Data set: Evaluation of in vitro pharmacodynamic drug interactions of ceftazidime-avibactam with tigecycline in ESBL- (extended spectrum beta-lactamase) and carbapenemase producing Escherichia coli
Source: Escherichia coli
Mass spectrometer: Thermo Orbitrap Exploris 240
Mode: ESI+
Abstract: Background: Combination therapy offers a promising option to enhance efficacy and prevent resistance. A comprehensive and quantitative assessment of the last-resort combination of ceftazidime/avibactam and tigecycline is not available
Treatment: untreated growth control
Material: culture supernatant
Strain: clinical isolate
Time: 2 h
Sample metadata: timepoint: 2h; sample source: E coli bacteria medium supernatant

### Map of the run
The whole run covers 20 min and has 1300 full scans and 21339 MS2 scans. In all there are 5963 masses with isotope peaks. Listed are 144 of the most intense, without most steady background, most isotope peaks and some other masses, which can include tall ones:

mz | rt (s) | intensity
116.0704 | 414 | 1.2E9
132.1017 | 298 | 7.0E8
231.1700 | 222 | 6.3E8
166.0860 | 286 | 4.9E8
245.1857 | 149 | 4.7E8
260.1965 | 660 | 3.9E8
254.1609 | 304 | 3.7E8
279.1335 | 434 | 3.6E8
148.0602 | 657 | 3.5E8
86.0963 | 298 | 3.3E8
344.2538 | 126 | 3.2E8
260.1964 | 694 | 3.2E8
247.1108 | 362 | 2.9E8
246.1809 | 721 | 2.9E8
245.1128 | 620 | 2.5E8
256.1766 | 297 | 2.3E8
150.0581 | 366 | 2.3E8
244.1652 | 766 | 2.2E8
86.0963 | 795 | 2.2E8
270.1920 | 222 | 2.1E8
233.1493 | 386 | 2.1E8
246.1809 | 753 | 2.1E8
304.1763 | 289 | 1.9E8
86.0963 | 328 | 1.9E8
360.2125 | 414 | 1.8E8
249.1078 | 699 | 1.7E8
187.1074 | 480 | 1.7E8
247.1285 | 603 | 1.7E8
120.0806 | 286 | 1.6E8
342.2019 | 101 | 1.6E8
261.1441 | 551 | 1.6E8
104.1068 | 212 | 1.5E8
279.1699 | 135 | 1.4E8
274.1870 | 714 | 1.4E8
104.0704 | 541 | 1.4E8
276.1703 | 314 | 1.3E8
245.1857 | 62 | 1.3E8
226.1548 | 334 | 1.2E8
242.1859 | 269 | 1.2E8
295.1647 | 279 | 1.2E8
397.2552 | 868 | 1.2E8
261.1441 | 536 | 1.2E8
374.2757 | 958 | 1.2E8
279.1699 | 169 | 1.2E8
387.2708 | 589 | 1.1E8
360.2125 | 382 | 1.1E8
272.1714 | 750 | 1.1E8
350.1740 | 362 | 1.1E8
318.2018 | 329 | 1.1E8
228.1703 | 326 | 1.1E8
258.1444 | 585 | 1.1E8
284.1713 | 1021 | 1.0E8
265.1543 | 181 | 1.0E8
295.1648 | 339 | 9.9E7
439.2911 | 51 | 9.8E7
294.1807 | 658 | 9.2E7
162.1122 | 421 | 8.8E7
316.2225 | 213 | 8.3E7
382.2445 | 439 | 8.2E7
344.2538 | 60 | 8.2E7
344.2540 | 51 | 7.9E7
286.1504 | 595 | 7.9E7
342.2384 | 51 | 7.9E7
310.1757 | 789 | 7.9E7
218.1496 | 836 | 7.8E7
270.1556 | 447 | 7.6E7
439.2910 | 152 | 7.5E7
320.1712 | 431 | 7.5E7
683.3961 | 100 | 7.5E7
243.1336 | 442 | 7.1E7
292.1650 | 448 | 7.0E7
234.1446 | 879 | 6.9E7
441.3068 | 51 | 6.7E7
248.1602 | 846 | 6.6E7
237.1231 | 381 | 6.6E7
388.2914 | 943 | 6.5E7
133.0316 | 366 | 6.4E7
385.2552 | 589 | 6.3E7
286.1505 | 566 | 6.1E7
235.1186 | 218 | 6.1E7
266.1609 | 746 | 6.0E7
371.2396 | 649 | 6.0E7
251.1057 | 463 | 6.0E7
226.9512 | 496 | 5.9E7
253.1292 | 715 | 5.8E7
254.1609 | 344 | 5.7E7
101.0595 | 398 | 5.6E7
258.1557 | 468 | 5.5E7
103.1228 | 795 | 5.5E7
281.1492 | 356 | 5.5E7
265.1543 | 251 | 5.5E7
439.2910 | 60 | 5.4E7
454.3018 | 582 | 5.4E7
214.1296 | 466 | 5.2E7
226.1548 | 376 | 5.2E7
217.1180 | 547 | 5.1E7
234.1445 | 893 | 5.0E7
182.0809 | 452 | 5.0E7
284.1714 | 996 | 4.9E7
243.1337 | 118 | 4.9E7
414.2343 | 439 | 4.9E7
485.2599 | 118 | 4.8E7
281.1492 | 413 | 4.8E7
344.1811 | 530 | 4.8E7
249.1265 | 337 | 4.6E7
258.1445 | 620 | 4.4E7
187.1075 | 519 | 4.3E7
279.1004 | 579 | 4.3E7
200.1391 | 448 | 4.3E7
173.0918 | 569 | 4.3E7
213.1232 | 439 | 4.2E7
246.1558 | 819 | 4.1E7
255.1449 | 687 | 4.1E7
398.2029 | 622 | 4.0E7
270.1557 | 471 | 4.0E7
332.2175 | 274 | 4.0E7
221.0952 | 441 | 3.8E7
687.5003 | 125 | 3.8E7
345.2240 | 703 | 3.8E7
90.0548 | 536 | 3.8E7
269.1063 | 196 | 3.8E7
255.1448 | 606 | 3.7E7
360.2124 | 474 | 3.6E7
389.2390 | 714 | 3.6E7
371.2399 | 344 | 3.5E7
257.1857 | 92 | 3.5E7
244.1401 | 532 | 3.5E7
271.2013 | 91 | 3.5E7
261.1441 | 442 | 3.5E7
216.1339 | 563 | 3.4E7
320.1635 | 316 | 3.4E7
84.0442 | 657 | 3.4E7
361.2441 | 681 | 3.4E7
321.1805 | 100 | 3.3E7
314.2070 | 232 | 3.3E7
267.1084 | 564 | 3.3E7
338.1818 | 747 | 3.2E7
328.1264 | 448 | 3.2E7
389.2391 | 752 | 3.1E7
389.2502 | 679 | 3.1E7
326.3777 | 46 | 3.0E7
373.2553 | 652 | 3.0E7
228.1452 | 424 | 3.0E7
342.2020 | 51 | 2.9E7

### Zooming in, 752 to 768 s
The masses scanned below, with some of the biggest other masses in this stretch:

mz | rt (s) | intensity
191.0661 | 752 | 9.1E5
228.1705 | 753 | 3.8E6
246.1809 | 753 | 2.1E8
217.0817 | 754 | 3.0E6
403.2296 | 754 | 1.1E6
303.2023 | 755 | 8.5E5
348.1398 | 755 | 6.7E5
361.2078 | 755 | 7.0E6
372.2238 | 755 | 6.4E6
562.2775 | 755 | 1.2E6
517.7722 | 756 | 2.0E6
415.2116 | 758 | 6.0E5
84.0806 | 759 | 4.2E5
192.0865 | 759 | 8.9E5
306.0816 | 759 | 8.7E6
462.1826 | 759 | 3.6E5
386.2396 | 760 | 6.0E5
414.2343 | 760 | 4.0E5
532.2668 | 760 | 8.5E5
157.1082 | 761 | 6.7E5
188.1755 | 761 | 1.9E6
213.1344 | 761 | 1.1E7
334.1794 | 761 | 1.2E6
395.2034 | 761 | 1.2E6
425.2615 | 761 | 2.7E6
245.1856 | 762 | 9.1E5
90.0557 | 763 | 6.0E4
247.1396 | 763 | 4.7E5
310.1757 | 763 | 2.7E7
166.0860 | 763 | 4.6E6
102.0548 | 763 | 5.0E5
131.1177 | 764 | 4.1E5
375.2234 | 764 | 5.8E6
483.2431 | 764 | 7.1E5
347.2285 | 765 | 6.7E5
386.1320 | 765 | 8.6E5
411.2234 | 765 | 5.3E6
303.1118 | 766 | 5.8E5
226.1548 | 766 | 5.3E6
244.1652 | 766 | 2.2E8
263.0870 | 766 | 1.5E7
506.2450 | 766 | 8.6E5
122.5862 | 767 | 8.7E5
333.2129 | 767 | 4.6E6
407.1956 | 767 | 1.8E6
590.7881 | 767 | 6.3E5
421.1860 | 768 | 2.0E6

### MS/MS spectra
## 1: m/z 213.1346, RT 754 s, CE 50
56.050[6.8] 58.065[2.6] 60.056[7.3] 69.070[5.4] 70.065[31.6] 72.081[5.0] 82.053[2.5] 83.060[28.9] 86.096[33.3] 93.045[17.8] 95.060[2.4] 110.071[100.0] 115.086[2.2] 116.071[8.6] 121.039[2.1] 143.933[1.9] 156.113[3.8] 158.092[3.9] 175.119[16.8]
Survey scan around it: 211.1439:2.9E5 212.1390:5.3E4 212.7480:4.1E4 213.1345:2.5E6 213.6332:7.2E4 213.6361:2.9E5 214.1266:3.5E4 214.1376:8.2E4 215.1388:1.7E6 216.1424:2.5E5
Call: Likely multiply charged ion. Another ion of the same compound would help confirm this. (p = 0.90)

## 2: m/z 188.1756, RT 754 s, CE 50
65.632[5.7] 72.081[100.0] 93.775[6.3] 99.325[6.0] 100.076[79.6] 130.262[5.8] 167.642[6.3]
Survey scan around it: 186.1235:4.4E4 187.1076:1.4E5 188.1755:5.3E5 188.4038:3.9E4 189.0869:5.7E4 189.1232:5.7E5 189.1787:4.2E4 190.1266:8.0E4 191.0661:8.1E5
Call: Likely formula C9H21N3O ([M+H]+, ion C9H22N3O+). (p = 0.92).
Annotated peaks:
  m/z 72.081 C4H10N+ (loss of C5H12N2O)
  m/z 100.076 C5H10NO+ (loss of C4H12N2)
Ranked candidates for C9H21N3O [M+H]+:
  N1-Acetylspermidine, CC(=O)NCCCNCCCCN: 0.30
  N8-Acetylspermidine, CC(=O)NCCCCNCCCN: 0.04
  other: 0.66

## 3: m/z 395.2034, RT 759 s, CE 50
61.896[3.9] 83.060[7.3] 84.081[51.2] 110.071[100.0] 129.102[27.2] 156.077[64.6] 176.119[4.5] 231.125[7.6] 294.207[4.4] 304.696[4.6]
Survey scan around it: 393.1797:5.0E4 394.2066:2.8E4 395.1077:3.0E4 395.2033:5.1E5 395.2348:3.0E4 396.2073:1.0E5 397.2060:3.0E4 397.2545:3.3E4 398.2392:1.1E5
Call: Likely formula C17H28N6O6 ([M+H-H2O]+, ion C17H27N6O5+). (p = 0.84).
Annotated peaks:
  m/z 83.060 C4H7N2+
  m/z 84.081 C5H10N+
  m/z 110.071 C5H8N3+
  m/z 129.102 C6H13N2O+
  m/z 156.077 C6H10N3O2+
Ranked candidates for C17H26N6O5 [M+H]+:
  NCCCCC(NC(=O)C1CCC(=O)N1)C(=O)NC(Cc1cnc[nH]1)C(=O)O (in silico): 0.09
  PyroGlu-His-Lys, NCCCCC(NC(=O)C(Cc1cnc[nH]1)NC(=O)C1CCC(=O)N1)C(=O)O: 0.03
  other: 0.88

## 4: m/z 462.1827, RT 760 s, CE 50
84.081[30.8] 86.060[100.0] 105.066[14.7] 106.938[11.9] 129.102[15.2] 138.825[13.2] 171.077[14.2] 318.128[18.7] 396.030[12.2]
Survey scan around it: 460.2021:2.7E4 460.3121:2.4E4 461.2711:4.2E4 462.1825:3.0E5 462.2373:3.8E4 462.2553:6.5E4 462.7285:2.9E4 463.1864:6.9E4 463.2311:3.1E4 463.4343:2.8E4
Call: Ion formula probably C17H28N5O10+. (p = 0.51).
Annotated peaks:
  m/z 84.081 C5H10N+
  m/z 86.060 C4H8NO+
  m/z 105.066 C3H9N2O2+
  m/z 129.102 C6H13N2O+
  m/z 171.077 C7H11N2O3+
  m/z 318.128 C12H20N3O7+ (loss of C5H8N2O3)

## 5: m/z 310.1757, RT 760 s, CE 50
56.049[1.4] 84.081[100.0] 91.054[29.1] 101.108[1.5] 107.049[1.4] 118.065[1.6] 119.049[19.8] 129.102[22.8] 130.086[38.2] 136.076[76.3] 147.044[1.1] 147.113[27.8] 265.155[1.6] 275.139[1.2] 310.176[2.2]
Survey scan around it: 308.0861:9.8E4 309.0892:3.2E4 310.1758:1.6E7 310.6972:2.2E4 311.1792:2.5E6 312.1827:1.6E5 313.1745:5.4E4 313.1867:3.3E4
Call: [M+H]+ of C15H23N3O4; probably tyrosyllysine, NCCCCC(NC(=O)C(N)Cc1ccc(O)cc1)C(=O)O or a near isomer. (p = 0.73).
Annotated peaks:
  m/z 84.081 C5H10N+
  m/z 91.054 C7H7+
  m/z 119.049 C8H7O+ (loss of C7H17N3O3)
  m/z 129.102 C6H13N2O+ (loss of C9H11NO3)
  m/z 130.086 C6H12NO2+ (loss of C9H12N2O2)
  m/z 136.076 C8H10NO+ (loss of C7H14N2O3)
  m/z 147.113 C6H15N2O2+ (loss of C9H9NO2)
  m/z 310.176 precursor

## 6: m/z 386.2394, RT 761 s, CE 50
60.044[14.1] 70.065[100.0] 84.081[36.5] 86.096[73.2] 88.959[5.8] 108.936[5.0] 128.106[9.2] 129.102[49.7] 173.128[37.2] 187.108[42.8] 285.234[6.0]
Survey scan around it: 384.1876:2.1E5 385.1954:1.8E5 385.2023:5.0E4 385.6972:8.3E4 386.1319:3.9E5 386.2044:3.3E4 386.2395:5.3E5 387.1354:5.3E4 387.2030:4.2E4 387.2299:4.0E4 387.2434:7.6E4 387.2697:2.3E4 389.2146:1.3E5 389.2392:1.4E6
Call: Likely formula C17H31N5O5 ([M+H]+, ion C17H32N5O5+). (p = 0.89).
Annotated peaks:
  m/z 60.044 C2H6NO+
  m/z 70.065 C4H8N+
  m/z 84.081 C5H10N+
  m/z 86.096 C5H12N+
  m/z 128.106 C7H14NO+
  m/z 129.102 C6H13N2O+
  m/z 173.128 C8H17N2O2+
  m/z 187.108 C8H15N2O3+ (loss of C9H17N3O2)
Ranked candidates for C17H31N5O5 [M+H]+:
  CC(N)C(=O)NC(CCCCN)C(=O)N1CCCC1C(=O)NC(C)C(=O)O (in silico): 0.07
  CC(NC(=O)C1CCCN1C(=O)C(C)NC(=O)C(N)CCCCN)C(=O)O (in silico): 0.03
  other: 0.90

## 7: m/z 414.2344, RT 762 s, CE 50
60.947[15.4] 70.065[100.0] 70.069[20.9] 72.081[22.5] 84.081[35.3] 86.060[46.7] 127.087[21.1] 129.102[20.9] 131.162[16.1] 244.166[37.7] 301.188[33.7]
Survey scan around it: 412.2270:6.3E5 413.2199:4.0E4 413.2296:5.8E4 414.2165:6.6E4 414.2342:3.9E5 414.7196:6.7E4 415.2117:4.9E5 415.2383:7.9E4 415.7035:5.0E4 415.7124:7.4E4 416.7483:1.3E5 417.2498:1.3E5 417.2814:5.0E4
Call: Tentatively NCCCCC(NC(=O)C1CCCN1C(=O)CNC(=O)C1CC(O)CN1)C(=O)O or a related isomer (C18H31N5O6, [M+H]+). (p = 0.66). Likely class: Polypeptides.
Annotated peaks:
  m/z 70.065 C4H8N+
  m/z 72.081 C4H10N+
  m/z 84.081 C5H10N+
  m/z 86.060 C4H8NO+
  m/z 127.087 C6H11N2O+
  m/z 129.102 C6H13N2O+
  m/z 244.166 C11H22N3O3+ (loss of C7H10N2O3)
  m/z 301.188 C13H25N4O4+ (loss of C5H7NO2)

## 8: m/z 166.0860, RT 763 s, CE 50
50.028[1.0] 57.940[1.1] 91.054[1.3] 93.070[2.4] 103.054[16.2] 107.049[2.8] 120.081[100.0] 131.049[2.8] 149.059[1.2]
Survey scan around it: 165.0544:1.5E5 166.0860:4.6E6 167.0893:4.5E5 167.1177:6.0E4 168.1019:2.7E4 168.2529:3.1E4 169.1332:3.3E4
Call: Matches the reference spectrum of Phenylalanine. Formula C9H11NO2, ion [M+H]+, structure NC(Cc1ccccc1)C(=O)O. Stereochemistry is not determined.
Annotated peaks:
  m/z 93.070 C7H9+ (loss of C2H3NO2)
  m/z 103.054 C8H7+ (loss of CH5NO2)
  m/z 107.049 C7H7O+ (loss of C2H5NO)
  m/z 120.081 C8H10N+ (loss of CH2O2)
  m/z 131.049 C9H7O+ (loss of H2O + NH3)

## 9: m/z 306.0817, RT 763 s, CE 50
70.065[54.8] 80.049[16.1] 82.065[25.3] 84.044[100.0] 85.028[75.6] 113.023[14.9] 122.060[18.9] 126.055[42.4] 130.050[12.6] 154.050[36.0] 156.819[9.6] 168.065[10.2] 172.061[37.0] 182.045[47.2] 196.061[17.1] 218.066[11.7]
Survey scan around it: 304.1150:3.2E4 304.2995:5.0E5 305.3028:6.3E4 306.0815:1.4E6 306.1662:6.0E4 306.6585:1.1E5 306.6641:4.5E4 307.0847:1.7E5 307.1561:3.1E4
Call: Likely formula C11H15NO9 ([M+H]+, ion C11H16NO9+). (p = 0.98).
Annotated peaks:
  m/z 70.065 C4H8N+
  m/z 80.049 C5H6N+
  m/z 82.065 C5H8N+
  m/z 84.044 C4H6NO+
  m/z 85.028 C4H5O2+
  m/z 113.023 C5H5O3+ (loss of C6H11NO6)
  m/z 122.060 C7H8NO+ (loss of C4H8O8)
  m/z 126.055 C6H8NO2+ (loss of C5H8O7)
  m/z 130.050 C5H8NO3+ (loss of C6H8O6)
  m/z 154.050 C7H8NO3+ (loss of C4H8O6)
  m/z 168.065 C8H10NO3+ (loss of C3H6O6)
  m/z 172.061 C7H10NO4+ (loss of C4H6O5)
  m/z 182.045 C8H8NO4+ (loss of C3H8O5)
  m/z 196.061 C9H10NO4+ (loss of C2H6O5)
  m/z 218.066 C8H12NO6+ (loss of C3H4O3)

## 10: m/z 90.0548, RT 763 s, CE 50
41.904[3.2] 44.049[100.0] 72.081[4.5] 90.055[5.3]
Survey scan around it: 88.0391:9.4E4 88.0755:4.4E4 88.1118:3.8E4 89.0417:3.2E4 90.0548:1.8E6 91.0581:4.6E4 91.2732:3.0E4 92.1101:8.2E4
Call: Ion formula C3H8NO2+; adduct and structure open. (p = 1.00).
Annotated peaks:
  m/z 44.049 C2H6N+ (loss of CH2O2)
  m/z 90.055 precursor
Ranked candidates for C3H7NO2 [M+H]+:
  Alanine, CC(N)C(=O)O: 0.05
  beta-Alanine, NCCC(=O)O: 0.05
  Sarcosine, CNCC(=O)O: 0.04
  other: 0.86

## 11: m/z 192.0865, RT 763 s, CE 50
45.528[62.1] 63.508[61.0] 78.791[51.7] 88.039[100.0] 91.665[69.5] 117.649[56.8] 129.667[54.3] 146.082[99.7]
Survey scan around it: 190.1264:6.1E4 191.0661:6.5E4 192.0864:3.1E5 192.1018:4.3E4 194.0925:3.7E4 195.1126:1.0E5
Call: Likely formula C7H13NO5 ([M+H]+, ion C7H14NO5+). Much of the strong signal is not assigned to this ion.

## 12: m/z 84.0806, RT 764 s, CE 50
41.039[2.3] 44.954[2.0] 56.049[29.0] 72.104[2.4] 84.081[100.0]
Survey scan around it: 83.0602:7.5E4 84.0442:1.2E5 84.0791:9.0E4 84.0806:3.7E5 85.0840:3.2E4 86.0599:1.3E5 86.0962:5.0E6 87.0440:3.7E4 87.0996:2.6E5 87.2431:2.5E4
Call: Ion formula C5H10N+; adduct and structure open. May be an in-source fragment. (p = 1.00).
Annotated peaks:
  m/z 41.039 C3H5+ (loss of C2H5N)
  m/z 56.049 C3H6N+ (loss of C2H4)
  m/z 84.081 precursor

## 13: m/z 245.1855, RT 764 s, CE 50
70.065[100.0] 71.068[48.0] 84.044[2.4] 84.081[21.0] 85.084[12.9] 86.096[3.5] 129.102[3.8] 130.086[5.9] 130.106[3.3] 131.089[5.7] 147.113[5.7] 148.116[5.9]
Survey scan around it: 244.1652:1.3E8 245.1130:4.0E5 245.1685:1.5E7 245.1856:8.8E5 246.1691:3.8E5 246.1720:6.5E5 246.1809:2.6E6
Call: Likely formula C12H24N2O3 ([M+H]+, ion C12H25N2O3+). (p = 0.73) Likely class: Carboxylic acids and derivatives. The spectrum may be mixed.
Annotated peaks:
  m/z 70.065 C4H8N+ (loss of C8H17NO3)
  m/z 84.081 C5H10N+ (loss of C7H15NO3)
  m/z 130.086 C6H12NO2+ (loss of C6H13NO)
  m/z 147.113 C6H15N2O2+ (loss of C6H10O)
Ranked candidates for C12H24N2O3 [M+H]+:
  6-amino-2-(hexanoylamino)hexanoic acid, CCCCCC(=O)NC(CCCCN)C(=O)O: 0.11
  Ornithine-C7:0, CCCCCCC(=O)NC(CCCN)C(=O)O: 0.05
  other: 0.84

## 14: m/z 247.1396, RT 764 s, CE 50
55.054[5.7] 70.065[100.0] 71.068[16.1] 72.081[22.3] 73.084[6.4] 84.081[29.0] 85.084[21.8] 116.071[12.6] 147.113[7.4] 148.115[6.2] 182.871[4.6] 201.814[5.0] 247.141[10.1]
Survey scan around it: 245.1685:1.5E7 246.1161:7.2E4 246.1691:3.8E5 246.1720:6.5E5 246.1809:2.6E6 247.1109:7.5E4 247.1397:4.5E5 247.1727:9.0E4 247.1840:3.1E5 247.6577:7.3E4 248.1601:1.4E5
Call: Ion formula probably C9H19N4O4+. (p = 0.53) The spectrum may be mixed.
Annotated peaks:
  m/z 55.054 C4H7+ (loss of C5H12N4O4)
  m/z 70.065 C4H8N+ (loss of C5H11N3O4)
  m/z 72.081 C4H10N+ (loss of C5H9N3O4)
  m/z 84.081 C5H10N+ (loss of C4H9N3O4)
  m/z 116.071 C5H10NO2+ (loss of C4H9N3O2)
  m/z 147.113 C6H15N2O2+ (loss of C3H4N2O2)
  m/z 247.141 precursor

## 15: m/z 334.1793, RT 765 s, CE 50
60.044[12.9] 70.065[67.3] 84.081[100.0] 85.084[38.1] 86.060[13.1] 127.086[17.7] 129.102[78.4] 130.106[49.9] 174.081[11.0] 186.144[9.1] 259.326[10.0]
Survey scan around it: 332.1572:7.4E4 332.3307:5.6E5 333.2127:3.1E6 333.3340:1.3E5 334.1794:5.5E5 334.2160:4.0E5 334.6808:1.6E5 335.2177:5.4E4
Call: Fragments with one fitting formula: 129.102 C6H13N2O+, 86.060 C4H8NO+, 84.081 C5H10N+, 70.065 C4H8N+, 60.044 C2H6NO+. Tentative formulas, best first: C14H28N3O4S+ 0.24. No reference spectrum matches.

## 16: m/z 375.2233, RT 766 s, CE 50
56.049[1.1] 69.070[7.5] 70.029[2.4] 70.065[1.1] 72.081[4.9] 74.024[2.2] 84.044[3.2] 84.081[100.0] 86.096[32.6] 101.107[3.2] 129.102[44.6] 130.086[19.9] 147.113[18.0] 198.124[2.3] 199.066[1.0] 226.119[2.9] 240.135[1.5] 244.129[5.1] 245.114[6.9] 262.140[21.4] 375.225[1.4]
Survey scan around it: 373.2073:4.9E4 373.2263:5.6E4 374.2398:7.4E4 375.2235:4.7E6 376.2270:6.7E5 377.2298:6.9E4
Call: Likely formula C16H30N4O6 ([M+H]+, ion C16H31N4O6+). (p = 1.00).
Annotated peaks:
  m/z 69.070 C5H9+
  m/z 72.081 C4H10N+
  m/z 84.081 C5H10N+
  m/z 86.096 C5H12N+
  m/z 129.102 C6H13N2O+
  m/z 130.086 C6H12NO2+
  m/z 147.113 C6H15N2O2+
  m/z 244.129 C10H18N3O4+ (loss of C6H13NO2)
  m/z 262.140 C10H20N3O5+ (loss of C6H11NO)
  m/z 375.225 precursor
Ranked candidates for C16H30N4O6 [M+H]+:
  isoleucylaspartyllysine, CCC(C)C(N)C(=O)NC(CC(=O)O)C(=O)NC(CCCCN)C(=O)O: 0.24
  leucylaspartyllysine, CC(C)CC(N)C(=O)NC(CC(=O)O)C(=O)NC(CCCCN)C(=O)O: 0.07
  other: 0.69

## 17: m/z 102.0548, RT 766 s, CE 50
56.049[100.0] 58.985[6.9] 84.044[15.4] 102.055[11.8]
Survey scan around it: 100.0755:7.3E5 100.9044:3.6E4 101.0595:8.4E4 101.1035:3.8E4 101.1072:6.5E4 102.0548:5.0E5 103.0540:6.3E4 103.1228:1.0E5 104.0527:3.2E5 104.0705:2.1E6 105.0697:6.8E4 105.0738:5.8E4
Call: Ion formula C4H8NO2+; adduct and structure open. May be an in-source fragment. (p = 1.00).
Annotated peaks:
  m/z 56.049 C3H6N+ (loss of CH2O2)
  m/z 84.044 C4H6NO+ (loss of H2O)
  m/z 102.055 precursor

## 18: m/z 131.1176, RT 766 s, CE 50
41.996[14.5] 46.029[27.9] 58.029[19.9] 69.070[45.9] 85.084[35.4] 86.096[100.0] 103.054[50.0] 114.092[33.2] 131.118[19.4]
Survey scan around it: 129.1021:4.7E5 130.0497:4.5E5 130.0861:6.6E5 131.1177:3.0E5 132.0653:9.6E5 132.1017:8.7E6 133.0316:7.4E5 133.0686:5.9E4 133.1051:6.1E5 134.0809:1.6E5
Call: Likely formula C6H14N2O ([M+H]+, ion C6H15N2O+). (p = 0.96). Likely class: Carboxylic acids and derivatives.
Annotated peaks:
  m/z 46.029 CH4NO+ (loss of C5H11N)
  m/z 58.029 C2H4NO+ (loss of C4H11N)
  m/z 69.070 C5H9+ (loss of CH6N2O)
  m/z 86.096 C5H12N+ (loss of CH3NO)
  m/z 114.092 C6H12NO+ (loss of NH3)
  m/z 131.118 precursor
Ranked candidates for C6H14N2O [M+H]+:
  N-(5-aminopentyl)formamide, NCCCCCNC=O: 0.45
  other: 0.55

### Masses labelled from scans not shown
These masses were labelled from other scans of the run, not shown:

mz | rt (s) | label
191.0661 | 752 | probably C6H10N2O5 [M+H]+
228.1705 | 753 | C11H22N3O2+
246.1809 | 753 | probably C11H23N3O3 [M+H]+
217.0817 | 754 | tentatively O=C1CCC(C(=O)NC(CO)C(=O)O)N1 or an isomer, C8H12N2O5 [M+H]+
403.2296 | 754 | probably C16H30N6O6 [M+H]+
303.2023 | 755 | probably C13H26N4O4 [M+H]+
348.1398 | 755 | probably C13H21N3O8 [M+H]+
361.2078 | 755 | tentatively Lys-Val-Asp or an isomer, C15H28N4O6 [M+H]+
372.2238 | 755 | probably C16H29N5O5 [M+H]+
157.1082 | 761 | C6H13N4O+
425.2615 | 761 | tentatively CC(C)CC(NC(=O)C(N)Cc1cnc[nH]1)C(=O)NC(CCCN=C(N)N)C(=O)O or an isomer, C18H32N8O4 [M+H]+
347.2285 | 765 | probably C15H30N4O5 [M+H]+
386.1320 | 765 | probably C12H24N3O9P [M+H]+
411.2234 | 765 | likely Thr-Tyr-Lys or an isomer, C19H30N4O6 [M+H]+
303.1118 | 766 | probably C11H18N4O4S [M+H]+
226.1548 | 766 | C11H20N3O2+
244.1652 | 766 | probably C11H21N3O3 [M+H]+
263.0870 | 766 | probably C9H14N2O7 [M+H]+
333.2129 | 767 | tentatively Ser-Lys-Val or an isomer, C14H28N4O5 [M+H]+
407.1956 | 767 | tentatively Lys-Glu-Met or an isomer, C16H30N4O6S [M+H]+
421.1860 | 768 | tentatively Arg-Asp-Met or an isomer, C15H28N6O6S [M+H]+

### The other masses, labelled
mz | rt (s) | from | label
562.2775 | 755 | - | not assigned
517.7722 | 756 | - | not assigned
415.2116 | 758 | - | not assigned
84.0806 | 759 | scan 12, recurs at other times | C5H10N+ (perhaps background, or a peak's tail)
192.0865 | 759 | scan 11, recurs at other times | probably C7H13NO5 [M+H]+ (the spectrum may be mixed) (perhaps background, or a peak's tail)
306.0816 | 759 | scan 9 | probably C11H15NO9 [M+H]+
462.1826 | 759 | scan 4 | tentatively C17H28N5O10+
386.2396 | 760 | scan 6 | probably C17H31N5O5 [M+H]+
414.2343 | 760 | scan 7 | tentatively NCCCCC(NC(=O)C1CCCN1C(=O)CNC(=O)C1CC(O)CN1)C(=O)O or an isomer, C18H31N5O6 [M+H]+
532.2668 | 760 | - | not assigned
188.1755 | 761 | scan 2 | probably C9H21N3O [M+H]+
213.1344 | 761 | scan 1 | probably a multiply charged ion
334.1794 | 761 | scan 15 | not assigned
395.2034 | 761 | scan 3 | probably C17H28N6O6 [M+H-H2O]+
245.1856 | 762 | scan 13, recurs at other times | probably C12H24N2O3 [M+H]+ (the spectrum may be mixed) (perhaps background, or a peak's tail)
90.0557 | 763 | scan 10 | C3H8NO2+
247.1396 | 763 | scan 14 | tentatively C9H19N4O4+ (the spectrum may be mixed)
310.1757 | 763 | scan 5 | likely tyrosyllysine or an isomer, C15H23N3O4 [M+H]+
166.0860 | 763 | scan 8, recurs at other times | putatively Phenylalanine, C9H11NO2 [M+H]+ (perhaps background, or a peak's tail)
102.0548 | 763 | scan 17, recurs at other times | C4H8NO2+ (perhaps background, or a peak's tail)
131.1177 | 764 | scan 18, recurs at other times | probably C6H14N2O [M+H]+ (perhaps background, or a peak's tail)
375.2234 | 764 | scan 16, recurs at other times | probably C16H30N4O6 [M+H]+ (perhaps background, or a peak's tail)
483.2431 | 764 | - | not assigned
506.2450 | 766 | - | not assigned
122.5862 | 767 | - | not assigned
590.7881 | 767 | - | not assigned